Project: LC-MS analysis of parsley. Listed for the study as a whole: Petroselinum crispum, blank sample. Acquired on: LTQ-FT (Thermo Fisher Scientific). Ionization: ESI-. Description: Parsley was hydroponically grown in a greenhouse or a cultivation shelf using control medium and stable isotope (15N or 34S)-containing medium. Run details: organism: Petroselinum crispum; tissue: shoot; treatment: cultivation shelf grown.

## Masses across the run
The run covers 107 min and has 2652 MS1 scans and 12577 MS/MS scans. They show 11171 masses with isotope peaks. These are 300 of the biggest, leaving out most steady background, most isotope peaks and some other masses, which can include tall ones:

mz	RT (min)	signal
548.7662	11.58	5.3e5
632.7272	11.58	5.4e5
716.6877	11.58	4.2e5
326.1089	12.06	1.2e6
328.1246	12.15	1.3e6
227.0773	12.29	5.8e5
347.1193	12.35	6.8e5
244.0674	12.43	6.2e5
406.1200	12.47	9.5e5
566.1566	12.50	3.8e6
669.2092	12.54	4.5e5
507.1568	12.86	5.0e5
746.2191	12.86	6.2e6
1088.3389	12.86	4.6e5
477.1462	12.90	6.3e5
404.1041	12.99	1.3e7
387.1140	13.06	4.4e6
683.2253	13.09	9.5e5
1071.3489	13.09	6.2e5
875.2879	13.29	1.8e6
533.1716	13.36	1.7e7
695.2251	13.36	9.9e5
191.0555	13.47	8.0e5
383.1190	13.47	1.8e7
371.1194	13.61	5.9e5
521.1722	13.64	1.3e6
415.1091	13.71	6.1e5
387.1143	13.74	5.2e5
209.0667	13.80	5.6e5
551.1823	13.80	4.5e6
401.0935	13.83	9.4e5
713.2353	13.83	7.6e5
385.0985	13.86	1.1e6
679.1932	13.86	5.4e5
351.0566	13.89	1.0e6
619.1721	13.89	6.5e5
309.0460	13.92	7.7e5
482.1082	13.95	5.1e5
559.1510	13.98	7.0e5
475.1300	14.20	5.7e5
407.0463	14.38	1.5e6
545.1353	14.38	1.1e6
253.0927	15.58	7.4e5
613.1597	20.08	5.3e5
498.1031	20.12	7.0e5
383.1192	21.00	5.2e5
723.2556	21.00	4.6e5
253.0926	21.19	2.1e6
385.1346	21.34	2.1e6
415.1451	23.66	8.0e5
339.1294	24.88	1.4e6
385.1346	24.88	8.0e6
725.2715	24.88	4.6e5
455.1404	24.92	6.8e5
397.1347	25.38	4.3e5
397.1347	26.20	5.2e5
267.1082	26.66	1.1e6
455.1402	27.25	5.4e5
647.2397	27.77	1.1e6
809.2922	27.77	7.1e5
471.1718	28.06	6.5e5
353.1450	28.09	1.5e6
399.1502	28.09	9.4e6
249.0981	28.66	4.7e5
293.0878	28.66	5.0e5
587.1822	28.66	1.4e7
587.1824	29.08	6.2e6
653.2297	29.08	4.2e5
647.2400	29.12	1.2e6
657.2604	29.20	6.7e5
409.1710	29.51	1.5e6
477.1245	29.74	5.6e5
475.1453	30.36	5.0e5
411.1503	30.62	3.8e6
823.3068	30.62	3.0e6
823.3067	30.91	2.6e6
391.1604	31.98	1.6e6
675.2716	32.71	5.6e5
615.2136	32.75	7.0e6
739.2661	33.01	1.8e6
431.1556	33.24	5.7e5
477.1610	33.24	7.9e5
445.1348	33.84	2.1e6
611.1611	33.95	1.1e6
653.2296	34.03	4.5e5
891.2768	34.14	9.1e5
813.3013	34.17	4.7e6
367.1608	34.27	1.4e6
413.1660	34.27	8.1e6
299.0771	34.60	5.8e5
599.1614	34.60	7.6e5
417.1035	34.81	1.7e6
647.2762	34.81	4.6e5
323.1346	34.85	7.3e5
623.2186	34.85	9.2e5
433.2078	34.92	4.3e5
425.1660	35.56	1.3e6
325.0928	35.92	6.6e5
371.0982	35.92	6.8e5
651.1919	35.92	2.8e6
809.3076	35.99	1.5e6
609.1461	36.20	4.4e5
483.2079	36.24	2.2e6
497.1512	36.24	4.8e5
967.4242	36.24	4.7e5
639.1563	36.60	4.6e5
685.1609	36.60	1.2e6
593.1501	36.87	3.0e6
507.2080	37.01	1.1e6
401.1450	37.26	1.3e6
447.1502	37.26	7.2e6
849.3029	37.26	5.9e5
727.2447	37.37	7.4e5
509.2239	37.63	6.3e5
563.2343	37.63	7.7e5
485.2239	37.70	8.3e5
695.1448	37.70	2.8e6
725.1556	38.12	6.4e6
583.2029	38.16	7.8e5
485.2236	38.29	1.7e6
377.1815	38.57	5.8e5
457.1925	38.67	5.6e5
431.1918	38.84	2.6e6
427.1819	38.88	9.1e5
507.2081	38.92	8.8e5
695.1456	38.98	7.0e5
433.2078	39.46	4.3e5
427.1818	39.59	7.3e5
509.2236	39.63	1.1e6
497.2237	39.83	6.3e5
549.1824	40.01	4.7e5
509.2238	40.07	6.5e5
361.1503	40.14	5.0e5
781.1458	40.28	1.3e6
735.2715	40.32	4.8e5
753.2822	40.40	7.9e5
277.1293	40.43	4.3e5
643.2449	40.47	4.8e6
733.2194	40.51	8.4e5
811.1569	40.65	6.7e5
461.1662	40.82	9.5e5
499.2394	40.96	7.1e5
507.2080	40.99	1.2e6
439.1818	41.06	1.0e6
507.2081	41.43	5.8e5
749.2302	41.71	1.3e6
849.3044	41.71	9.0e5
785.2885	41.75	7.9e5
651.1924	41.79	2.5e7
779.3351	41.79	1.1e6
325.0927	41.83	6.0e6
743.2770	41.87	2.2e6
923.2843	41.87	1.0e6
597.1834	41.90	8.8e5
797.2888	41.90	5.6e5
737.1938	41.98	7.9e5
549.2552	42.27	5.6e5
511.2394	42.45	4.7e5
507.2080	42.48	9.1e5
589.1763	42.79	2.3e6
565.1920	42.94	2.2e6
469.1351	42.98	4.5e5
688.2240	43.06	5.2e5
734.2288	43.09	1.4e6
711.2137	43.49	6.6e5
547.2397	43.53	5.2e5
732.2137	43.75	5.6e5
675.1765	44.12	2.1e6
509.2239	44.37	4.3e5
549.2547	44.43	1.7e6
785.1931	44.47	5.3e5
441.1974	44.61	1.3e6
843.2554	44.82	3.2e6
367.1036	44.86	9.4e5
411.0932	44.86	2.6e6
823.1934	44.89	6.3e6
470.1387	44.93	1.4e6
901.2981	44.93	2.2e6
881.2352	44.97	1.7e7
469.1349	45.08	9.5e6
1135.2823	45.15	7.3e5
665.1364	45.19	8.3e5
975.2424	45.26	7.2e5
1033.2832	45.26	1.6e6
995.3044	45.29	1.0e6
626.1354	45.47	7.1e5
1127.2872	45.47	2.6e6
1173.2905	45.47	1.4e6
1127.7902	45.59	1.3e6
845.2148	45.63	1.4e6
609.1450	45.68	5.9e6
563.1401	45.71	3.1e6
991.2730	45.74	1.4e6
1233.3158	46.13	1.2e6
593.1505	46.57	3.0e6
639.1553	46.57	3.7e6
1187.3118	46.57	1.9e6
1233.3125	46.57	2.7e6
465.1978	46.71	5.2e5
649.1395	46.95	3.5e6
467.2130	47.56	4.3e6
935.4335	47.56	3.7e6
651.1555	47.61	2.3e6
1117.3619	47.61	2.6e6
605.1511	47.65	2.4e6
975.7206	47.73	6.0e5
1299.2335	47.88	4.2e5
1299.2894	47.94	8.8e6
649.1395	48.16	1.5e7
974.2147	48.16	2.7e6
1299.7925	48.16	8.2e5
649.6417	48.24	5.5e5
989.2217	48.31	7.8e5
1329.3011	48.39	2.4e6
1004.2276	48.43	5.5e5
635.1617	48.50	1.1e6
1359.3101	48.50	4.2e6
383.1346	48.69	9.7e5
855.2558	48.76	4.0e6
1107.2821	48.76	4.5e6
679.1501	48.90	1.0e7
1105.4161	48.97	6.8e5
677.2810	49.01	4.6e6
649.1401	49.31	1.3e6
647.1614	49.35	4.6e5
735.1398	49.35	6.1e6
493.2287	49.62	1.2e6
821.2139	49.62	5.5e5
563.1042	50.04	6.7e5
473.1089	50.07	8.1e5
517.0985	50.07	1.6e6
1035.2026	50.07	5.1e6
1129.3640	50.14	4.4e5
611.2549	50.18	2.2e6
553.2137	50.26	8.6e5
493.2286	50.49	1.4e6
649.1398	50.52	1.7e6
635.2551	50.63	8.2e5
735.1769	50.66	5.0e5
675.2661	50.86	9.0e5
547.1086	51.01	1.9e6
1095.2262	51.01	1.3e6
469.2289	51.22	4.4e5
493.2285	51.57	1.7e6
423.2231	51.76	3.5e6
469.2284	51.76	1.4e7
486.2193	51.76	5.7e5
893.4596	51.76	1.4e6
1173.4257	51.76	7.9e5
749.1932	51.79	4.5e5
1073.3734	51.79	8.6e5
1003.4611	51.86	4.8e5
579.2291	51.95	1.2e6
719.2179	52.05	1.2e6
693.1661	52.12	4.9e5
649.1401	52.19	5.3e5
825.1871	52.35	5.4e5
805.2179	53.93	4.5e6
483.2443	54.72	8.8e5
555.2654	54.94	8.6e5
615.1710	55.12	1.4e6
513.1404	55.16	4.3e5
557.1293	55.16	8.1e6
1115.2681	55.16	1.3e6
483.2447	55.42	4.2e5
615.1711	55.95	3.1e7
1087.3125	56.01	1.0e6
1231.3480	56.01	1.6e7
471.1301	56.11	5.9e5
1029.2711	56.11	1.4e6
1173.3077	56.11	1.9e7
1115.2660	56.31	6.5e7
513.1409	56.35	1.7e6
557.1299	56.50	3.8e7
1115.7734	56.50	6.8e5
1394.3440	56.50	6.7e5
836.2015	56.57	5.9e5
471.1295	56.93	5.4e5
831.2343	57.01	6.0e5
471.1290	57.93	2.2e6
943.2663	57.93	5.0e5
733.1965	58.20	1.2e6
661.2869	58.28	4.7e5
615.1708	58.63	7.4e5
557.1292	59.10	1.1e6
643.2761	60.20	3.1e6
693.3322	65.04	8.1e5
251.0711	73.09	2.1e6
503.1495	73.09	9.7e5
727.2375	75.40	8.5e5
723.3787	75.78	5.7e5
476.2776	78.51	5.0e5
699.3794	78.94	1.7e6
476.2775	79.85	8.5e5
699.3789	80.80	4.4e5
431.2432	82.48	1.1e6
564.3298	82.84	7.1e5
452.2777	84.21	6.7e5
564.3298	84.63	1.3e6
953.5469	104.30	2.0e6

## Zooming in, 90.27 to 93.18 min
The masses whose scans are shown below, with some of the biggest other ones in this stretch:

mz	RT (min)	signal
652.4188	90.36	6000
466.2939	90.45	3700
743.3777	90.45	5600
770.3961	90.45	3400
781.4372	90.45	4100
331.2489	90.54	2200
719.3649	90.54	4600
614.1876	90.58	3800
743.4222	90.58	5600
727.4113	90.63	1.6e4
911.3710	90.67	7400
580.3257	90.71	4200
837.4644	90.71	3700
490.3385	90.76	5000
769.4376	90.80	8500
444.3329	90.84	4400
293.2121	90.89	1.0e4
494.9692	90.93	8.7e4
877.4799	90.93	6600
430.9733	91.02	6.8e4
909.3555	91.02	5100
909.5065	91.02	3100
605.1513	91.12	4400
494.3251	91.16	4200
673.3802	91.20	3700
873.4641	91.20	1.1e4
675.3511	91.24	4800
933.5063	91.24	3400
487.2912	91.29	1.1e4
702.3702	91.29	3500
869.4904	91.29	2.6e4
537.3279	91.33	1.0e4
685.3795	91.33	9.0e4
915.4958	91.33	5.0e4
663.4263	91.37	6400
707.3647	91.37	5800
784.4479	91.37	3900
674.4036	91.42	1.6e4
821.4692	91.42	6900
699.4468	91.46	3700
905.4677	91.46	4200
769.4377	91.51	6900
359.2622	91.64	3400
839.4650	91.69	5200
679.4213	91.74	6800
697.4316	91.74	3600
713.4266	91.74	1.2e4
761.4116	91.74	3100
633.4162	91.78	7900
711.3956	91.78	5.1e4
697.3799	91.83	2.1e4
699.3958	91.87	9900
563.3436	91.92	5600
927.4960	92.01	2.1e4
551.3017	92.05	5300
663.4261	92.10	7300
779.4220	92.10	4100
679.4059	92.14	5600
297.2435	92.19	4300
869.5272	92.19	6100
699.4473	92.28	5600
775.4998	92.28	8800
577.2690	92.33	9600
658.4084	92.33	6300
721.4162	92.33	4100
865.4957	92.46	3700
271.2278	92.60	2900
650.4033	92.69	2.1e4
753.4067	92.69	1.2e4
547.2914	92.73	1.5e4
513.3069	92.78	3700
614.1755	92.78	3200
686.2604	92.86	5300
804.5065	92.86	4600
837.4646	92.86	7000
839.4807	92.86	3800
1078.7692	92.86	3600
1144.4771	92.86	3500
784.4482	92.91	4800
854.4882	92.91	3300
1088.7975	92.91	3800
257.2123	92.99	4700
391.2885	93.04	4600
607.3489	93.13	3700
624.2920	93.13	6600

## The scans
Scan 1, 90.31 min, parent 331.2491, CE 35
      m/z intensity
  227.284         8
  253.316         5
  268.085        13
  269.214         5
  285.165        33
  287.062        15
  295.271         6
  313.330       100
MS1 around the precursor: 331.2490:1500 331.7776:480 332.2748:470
Ion formula probably C18H35O5-. Another ion of the same compound would help confirm this. Much of the strong signal is not assigned to this ion.

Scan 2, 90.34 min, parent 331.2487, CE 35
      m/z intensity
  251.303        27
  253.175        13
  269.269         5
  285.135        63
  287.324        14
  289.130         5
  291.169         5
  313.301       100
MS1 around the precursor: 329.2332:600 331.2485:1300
Ion formula probably C18H35O5-. Another ion of the same compound would help confirm this. Much of the strong signal is not assigned to this ion.

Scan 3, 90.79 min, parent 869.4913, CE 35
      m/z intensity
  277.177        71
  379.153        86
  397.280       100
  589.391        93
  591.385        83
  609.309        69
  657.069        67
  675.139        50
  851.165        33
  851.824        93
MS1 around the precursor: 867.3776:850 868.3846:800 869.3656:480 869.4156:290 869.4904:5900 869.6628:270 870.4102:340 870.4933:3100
Ion formula probably C45H73O16-. This scan alone may not settle the call.

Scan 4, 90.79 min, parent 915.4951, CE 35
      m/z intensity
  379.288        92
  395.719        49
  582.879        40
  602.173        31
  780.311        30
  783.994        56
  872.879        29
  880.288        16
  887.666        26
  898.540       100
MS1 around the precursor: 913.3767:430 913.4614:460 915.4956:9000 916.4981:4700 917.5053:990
Ion formula probably C46H75O18-. Another ion of the same compound would help confirm this. Much of the strong signal is not assigned to this ion.

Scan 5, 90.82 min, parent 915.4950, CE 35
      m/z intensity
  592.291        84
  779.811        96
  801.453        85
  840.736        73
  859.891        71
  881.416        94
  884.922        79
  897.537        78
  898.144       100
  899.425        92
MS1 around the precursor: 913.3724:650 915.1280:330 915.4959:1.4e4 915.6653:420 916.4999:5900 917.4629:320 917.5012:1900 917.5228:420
Ion formula probably C46H75O18-. Another ion of the same compound would help confirm this. Much of the strong signal is not assigned to this ion.

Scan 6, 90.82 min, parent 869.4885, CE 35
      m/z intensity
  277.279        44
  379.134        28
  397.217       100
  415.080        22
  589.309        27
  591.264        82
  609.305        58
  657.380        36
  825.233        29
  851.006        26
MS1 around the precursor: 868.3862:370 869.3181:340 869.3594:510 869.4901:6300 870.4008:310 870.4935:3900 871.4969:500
Ion formula probably C45H73O16-. This scan alone may not settle the call.

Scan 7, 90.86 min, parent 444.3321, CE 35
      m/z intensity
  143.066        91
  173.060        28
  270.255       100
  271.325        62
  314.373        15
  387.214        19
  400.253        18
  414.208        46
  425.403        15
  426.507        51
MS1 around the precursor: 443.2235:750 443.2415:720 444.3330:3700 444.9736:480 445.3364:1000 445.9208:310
Ion formula probably C24H46NO6-. Much of the strong signal is not assigned to this ion.

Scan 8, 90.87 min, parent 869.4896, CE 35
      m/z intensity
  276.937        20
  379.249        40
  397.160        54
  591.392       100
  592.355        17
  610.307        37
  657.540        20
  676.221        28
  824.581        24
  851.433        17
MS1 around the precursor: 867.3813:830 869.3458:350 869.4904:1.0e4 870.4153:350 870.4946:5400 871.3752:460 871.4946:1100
Ion formula probably C45H73O16-.

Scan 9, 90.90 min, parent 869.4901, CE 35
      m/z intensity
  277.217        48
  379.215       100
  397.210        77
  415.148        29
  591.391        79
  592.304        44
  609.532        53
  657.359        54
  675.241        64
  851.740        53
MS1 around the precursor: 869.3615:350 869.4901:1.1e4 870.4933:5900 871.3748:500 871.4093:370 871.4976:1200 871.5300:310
Ion formula probably C45H73O16-. This scan alone may not settle the call.

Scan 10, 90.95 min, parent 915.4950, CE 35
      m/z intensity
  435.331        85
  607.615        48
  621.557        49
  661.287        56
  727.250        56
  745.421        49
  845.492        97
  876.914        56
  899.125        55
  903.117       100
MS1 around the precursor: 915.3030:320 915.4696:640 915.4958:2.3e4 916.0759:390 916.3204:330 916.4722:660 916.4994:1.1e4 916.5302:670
Ion formula probably C46H75O18-. Another ion of the same compound would help confirm this.

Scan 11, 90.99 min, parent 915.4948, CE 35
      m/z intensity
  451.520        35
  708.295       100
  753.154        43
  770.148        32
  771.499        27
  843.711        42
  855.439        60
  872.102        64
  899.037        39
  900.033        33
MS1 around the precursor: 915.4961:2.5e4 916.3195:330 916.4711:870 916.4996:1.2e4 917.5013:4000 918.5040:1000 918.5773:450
Ion formula probably C46H75O18-. Much of the strong signal is not assigned to this ion.

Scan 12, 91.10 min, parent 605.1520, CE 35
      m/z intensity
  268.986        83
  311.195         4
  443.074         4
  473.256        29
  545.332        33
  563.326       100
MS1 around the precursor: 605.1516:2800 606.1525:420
Ion formula probably C28H29O15-. This scan alone may not settle the call. Much of the strong signal is not assigned to this ion.

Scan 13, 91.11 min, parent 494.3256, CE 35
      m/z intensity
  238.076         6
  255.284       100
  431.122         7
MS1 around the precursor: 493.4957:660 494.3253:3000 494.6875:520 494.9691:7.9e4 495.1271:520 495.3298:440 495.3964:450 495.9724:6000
Ion formula probably C24H49NO7P-. This scan alone may not settle the call. Much of the strong signal is not assigned to this ion. The spectrum may be mixed.

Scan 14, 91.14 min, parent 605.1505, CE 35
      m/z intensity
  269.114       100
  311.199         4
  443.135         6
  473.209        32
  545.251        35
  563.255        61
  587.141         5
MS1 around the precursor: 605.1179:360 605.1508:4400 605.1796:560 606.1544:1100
Ion formula probably C28H29O15-. This scan alone may not settle the call. Much of the strong signal is not assigned to this ion.

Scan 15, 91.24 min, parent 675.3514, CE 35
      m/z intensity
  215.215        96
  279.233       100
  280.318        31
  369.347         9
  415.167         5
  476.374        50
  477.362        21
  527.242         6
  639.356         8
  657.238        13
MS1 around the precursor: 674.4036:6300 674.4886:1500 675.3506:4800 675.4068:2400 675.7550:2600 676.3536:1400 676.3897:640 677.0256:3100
Ion formula probably C33H56O12P-. The spectrum may be mixed.

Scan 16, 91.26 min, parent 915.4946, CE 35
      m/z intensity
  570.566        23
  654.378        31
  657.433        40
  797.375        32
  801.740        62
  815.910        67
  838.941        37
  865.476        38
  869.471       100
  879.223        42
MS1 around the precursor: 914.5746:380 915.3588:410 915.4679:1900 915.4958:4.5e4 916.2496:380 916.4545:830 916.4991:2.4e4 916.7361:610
Ion formula probably C46H75O18-. Another ion of the same compound would help confirm this. Much of the strong signal is not assigned to this ion.

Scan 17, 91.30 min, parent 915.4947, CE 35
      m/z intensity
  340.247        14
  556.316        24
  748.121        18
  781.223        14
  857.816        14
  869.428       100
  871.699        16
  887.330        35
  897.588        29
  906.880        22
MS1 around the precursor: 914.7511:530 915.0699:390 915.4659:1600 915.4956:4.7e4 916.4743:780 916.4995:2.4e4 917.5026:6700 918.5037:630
Ion formula probably C46H75O18-. Another ion of the same compound would help confirm this. Much of the strong signal is not assigned to this ion.

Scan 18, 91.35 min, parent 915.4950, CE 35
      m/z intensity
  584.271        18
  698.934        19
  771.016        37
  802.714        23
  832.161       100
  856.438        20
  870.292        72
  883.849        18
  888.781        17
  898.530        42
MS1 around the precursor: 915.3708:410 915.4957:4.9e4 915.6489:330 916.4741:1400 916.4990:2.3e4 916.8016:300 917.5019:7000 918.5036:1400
Ion formula probably C46H75O18-. Another ion of the same compound would help confirm this. Much of the strong signal is not assigned to this ion.

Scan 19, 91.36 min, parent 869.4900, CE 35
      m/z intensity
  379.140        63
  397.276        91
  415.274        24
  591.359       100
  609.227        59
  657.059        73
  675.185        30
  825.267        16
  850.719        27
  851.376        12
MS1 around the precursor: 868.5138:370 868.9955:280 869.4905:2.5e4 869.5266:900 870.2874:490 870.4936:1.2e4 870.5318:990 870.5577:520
Ion formula probably C45H73O16-.
Peaks:
- 591.359: C26H55O14-
- 397.276: C26H37O3-
- 379.140: C19H23O8-

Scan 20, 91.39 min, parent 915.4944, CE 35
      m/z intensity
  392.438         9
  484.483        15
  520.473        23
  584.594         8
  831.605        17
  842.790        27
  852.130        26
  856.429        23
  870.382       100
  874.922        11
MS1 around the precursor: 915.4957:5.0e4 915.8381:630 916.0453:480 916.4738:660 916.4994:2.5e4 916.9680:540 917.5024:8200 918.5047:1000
Ion formula probably C46H75O18-. Another ion of the same compound would help confirm this. Much of the strong signal is not assigned to this ion.

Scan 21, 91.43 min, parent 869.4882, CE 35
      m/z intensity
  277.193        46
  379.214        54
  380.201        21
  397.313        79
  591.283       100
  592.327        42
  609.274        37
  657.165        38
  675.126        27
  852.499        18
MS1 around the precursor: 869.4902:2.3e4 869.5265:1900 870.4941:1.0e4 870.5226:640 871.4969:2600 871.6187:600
Ion formula probably C45H73O16-. This scan alone may not settle the call.
Peaks:
- 609.274: C27H45O15-
- 592.327: C32H48O10-•
- 591.283: C31H43O11-
- 397.313: C27H41O2-
- 380.201: C24H28O4-•
- 379.214: C21H31O6-

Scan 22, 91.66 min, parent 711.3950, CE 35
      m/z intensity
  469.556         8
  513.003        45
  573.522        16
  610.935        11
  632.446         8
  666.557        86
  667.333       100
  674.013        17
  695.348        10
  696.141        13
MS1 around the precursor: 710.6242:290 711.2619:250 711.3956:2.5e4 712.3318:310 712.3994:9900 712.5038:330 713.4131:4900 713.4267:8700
Ion formula probably C37H59O13-. Much of the strong signal is not assigned to this ion.

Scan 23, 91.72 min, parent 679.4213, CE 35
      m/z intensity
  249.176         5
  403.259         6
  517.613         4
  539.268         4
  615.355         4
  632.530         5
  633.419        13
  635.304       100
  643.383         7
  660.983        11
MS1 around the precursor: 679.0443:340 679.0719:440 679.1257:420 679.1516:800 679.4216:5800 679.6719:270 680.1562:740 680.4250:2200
Ion formula probably C41H59O8-. Much of the strong signal is not assigned to this ion.

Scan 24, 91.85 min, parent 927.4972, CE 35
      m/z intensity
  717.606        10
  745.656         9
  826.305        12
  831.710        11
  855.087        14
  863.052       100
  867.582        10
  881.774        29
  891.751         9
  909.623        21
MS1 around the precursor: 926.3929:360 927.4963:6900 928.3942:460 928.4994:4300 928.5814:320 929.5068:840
Ion formula probably C47H75O18-. This scan alone may not settle the call. Much of the strong signal is not assigned to this ion.

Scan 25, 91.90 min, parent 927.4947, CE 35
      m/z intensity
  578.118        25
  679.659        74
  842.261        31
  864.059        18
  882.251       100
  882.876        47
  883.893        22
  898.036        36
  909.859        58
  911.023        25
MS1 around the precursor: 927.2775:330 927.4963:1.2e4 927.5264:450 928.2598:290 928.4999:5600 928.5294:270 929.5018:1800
Ion formula probably C47H75O18-. This scan alone may not settle the call. Much of the strong signal is not assigned to this ion.

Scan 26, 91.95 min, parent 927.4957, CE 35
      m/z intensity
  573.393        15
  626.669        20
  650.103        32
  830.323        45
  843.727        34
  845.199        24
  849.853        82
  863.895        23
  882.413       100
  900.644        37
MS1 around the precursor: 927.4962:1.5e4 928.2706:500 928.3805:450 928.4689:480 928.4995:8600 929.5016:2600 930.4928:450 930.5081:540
Ion formula probably C47H75O18-. This scan alone may not settle the call. Much of the strong signal is not assigned to this ion.

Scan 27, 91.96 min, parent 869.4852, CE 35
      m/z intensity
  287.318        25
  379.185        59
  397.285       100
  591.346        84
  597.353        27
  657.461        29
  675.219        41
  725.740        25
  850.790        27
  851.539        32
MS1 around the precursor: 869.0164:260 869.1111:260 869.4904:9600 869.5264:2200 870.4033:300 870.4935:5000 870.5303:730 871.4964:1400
Ion formula probably C45H74O14P-. This scan alone may not settle the call.

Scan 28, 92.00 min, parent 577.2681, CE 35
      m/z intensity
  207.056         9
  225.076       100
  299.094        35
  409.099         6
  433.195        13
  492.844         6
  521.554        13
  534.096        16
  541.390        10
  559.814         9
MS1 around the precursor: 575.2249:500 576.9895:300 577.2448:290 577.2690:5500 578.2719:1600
Tentative formulas, best first: C29H42N2O8P-, score 0.10. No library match.

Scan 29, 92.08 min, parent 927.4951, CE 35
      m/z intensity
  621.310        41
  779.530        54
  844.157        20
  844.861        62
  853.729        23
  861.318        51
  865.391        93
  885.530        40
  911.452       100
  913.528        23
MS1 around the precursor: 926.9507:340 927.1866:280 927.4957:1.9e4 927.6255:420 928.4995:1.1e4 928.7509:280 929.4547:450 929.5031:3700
Ion formula probably C47H75O18-. Much of the strong signal is not assigned to this ion.

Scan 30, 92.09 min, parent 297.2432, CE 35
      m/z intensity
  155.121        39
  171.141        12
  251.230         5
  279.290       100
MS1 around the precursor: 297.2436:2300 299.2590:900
Ion formula probably C18H33O3-. Much of the strong signal is not assigned to this ion.

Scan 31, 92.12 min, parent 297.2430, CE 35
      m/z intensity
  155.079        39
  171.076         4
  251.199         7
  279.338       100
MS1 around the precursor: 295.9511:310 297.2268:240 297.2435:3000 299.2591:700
Ion formula probably C18H33O3-. This scan alone may not settle the call. Much of the strong signal is not assigned to this ion.

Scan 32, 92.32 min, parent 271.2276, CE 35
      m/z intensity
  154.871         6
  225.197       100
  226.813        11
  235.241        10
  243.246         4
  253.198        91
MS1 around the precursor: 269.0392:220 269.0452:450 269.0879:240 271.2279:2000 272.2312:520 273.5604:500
Ion formula probably C16H31O3-. Much of the strong signal is not assigned to this ion.

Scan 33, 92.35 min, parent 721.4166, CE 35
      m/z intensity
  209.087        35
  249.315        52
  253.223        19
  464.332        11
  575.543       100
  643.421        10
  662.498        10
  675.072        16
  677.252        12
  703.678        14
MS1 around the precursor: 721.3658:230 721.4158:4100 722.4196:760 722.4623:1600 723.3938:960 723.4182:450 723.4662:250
Ion formula probably C39H61O12-. Much of the strong signal is not assigned to this ion.

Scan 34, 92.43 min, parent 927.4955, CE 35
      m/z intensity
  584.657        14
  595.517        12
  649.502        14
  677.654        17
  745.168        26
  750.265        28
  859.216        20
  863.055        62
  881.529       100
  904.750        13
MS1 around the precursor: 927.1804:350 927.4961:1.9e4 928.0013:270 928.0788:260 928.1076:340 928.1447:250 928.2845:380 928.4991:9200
Ion formula probably C47H75O18-. This scan alone may not settle the call. Much of the strong signal is not assigned to this ion.

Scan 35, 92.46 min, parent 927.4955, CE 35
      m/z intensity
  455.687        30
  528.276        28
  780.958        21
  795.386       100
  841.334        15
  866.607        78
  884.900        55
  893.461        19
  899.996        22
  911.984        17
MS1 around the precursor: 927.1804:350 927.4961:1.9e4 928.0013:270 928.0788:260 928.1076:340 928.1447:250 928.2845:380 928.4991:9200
Ion formula probably C47H75O18-. This scan alone may not settle the call. Much of the strong signal is not assigned to this ion.

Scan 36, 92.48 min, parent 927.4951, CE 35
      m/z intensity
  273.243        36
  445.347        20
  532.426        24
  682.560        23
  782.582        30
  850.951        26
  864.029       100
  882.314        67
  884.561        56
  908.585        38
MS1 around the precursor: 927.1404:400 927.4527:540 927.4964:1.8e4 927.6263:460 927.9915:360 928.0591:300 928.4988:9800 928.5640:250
Ion formula probably C47H75O18-. This scan alone may not settle the call. Much of the strong signal is not assigned to this ion.

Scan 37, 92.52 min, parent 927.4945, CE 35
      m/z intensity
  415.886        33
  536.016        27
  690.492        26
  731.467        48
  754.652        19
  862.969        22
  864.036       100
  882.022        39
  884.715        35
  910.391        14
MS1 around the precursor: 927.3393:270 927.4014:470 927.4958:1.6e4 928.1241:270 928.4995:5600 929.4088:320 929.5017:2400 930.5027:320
Ion formula probably C47H75O18-. This scan alone may not settle the call. Much of the strong signal is not assigned to this ion.

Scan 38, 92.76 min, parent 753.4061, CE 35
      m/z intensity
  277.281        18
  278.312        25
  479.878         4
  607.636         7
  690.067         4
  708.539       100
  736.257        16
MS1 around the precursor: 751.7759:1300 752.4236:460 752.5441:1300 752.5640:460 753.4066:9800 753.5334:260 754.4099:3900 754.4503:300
Ion formula probably C39H61O14-. Much of the strong signal is not assigned to this ion.

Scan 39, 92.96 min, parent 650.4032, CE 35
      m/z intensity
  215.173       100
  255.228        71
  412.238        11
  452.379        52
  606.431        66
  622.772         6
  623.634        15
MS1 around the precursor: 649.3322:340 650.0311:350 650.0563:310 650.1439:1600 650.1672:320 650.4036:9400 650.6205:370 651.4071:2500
Ion formula probably C32H61NO10P-. Much of the strong signal is not assigned to this ion.

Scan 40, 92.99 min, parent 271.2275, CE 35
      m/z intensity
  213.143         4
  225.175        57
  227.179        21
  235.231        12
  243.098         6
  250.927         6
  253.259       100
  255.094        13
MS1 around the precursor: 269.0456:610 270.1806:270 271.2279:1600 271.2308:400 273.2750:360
Ion formula probably C16H31O3-. Much of the strong signal is not assigned to this ion.

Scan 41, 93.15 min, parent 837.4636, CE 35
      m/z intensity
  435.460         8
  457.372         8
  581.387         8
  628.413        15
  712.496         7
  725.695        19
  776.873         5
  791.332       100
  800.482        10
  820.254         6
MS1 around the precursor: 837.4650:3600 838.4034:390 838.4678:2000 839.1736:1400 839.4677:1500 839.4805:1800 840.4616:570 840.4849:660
Ion formula probably C44H69O15-. Much of the strong signal is not assigned to this ion.

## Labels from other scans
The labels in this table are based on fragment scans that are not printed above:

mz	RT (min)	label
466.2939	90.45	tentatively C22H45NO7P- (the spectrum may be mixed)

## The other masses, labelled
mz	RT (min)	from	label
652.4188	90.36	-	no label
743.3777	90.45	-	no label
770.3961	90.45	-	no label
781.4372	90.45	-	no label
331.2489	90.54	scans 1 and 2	tentatively C18H35O5- (the spectrum may be mixed)
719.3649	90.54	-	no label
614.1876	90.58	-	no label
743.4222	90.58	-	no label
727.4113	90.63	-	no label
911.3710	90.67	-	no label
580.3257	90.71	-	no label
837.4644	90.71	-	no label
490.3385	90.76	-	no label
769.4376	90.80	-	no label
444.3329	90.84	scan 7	tentatively C24H46NO6- (the spectrum may be mixed)
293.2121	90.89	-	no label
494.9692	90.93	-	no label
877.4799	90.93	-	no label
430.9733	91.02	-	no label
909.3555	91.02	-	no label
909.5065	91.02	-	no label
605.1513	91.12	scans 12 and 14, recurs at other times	tentatively C28H29O15- (the spectrum may be mixed) (perhaps background, or a peak's tail)
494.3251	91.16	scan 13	tentatively C24H49NO7P- (the spectrum may be mixed)
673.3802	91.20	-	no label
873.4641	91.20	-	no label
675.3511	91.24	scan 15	tentatively C33H56O12P- (the spectrum may be mixed)
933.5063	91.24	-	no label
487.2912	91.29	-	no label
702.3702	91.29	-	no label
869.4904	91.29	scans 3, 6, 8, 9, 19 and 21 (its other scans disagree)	tentatively C45H73O16-
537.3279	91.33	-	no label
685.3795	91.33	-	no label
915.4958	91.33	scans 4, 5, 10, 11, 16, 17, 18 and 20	tentatively C46H75O18- (the spectrum may be mixed)
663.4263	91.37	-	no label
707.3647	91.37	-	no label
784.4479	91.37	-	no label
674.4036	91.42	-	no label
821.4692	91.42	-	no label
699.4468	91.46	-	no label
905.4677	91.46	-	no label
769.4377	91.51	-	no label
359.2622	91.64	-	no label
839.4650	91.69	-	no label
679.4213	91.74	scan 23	tentatively C41H59O8- (the spectrum may be mixed)
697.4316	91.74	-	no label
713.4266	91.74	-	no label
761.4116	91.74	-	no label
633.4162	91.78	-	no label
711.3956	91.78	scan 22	tentatively C37H59O13- (the spectrum may be mixed)
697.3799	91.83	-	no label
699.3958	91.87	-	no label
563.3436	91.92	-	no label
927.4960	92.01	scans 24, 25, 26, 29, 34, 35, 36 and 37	tentatively C47H75O18- (the spectrum may be mixed)
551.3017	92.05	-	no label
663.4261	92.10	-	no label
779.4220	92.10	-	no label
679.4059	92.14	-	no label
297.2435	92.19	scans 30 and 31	tentatively C18H33O3- (the spectrum may be mixed)
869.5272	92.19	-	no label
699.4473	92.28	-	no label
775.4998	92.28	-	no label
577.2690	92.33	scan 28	no label
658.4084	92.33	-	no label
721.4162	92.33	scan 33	tentatively C39H61O12- (the spectrum may be mixed)
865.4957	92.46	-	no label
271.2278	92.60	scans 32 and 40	tentatively C16H31O3- (the spectrum may be mixed)
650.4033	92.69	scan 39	tentatively C32H61NO10P- (the spectrum may be mixed)
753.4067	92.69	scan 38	tentatively C39H61O14- (the spectrum may be mixed)
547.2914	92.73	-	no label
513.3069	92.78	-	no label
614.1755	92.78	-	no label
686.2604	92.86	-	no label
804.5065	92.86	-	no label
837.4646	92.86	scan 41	tentatively C44H69O15- (the spectrum may be mixed)
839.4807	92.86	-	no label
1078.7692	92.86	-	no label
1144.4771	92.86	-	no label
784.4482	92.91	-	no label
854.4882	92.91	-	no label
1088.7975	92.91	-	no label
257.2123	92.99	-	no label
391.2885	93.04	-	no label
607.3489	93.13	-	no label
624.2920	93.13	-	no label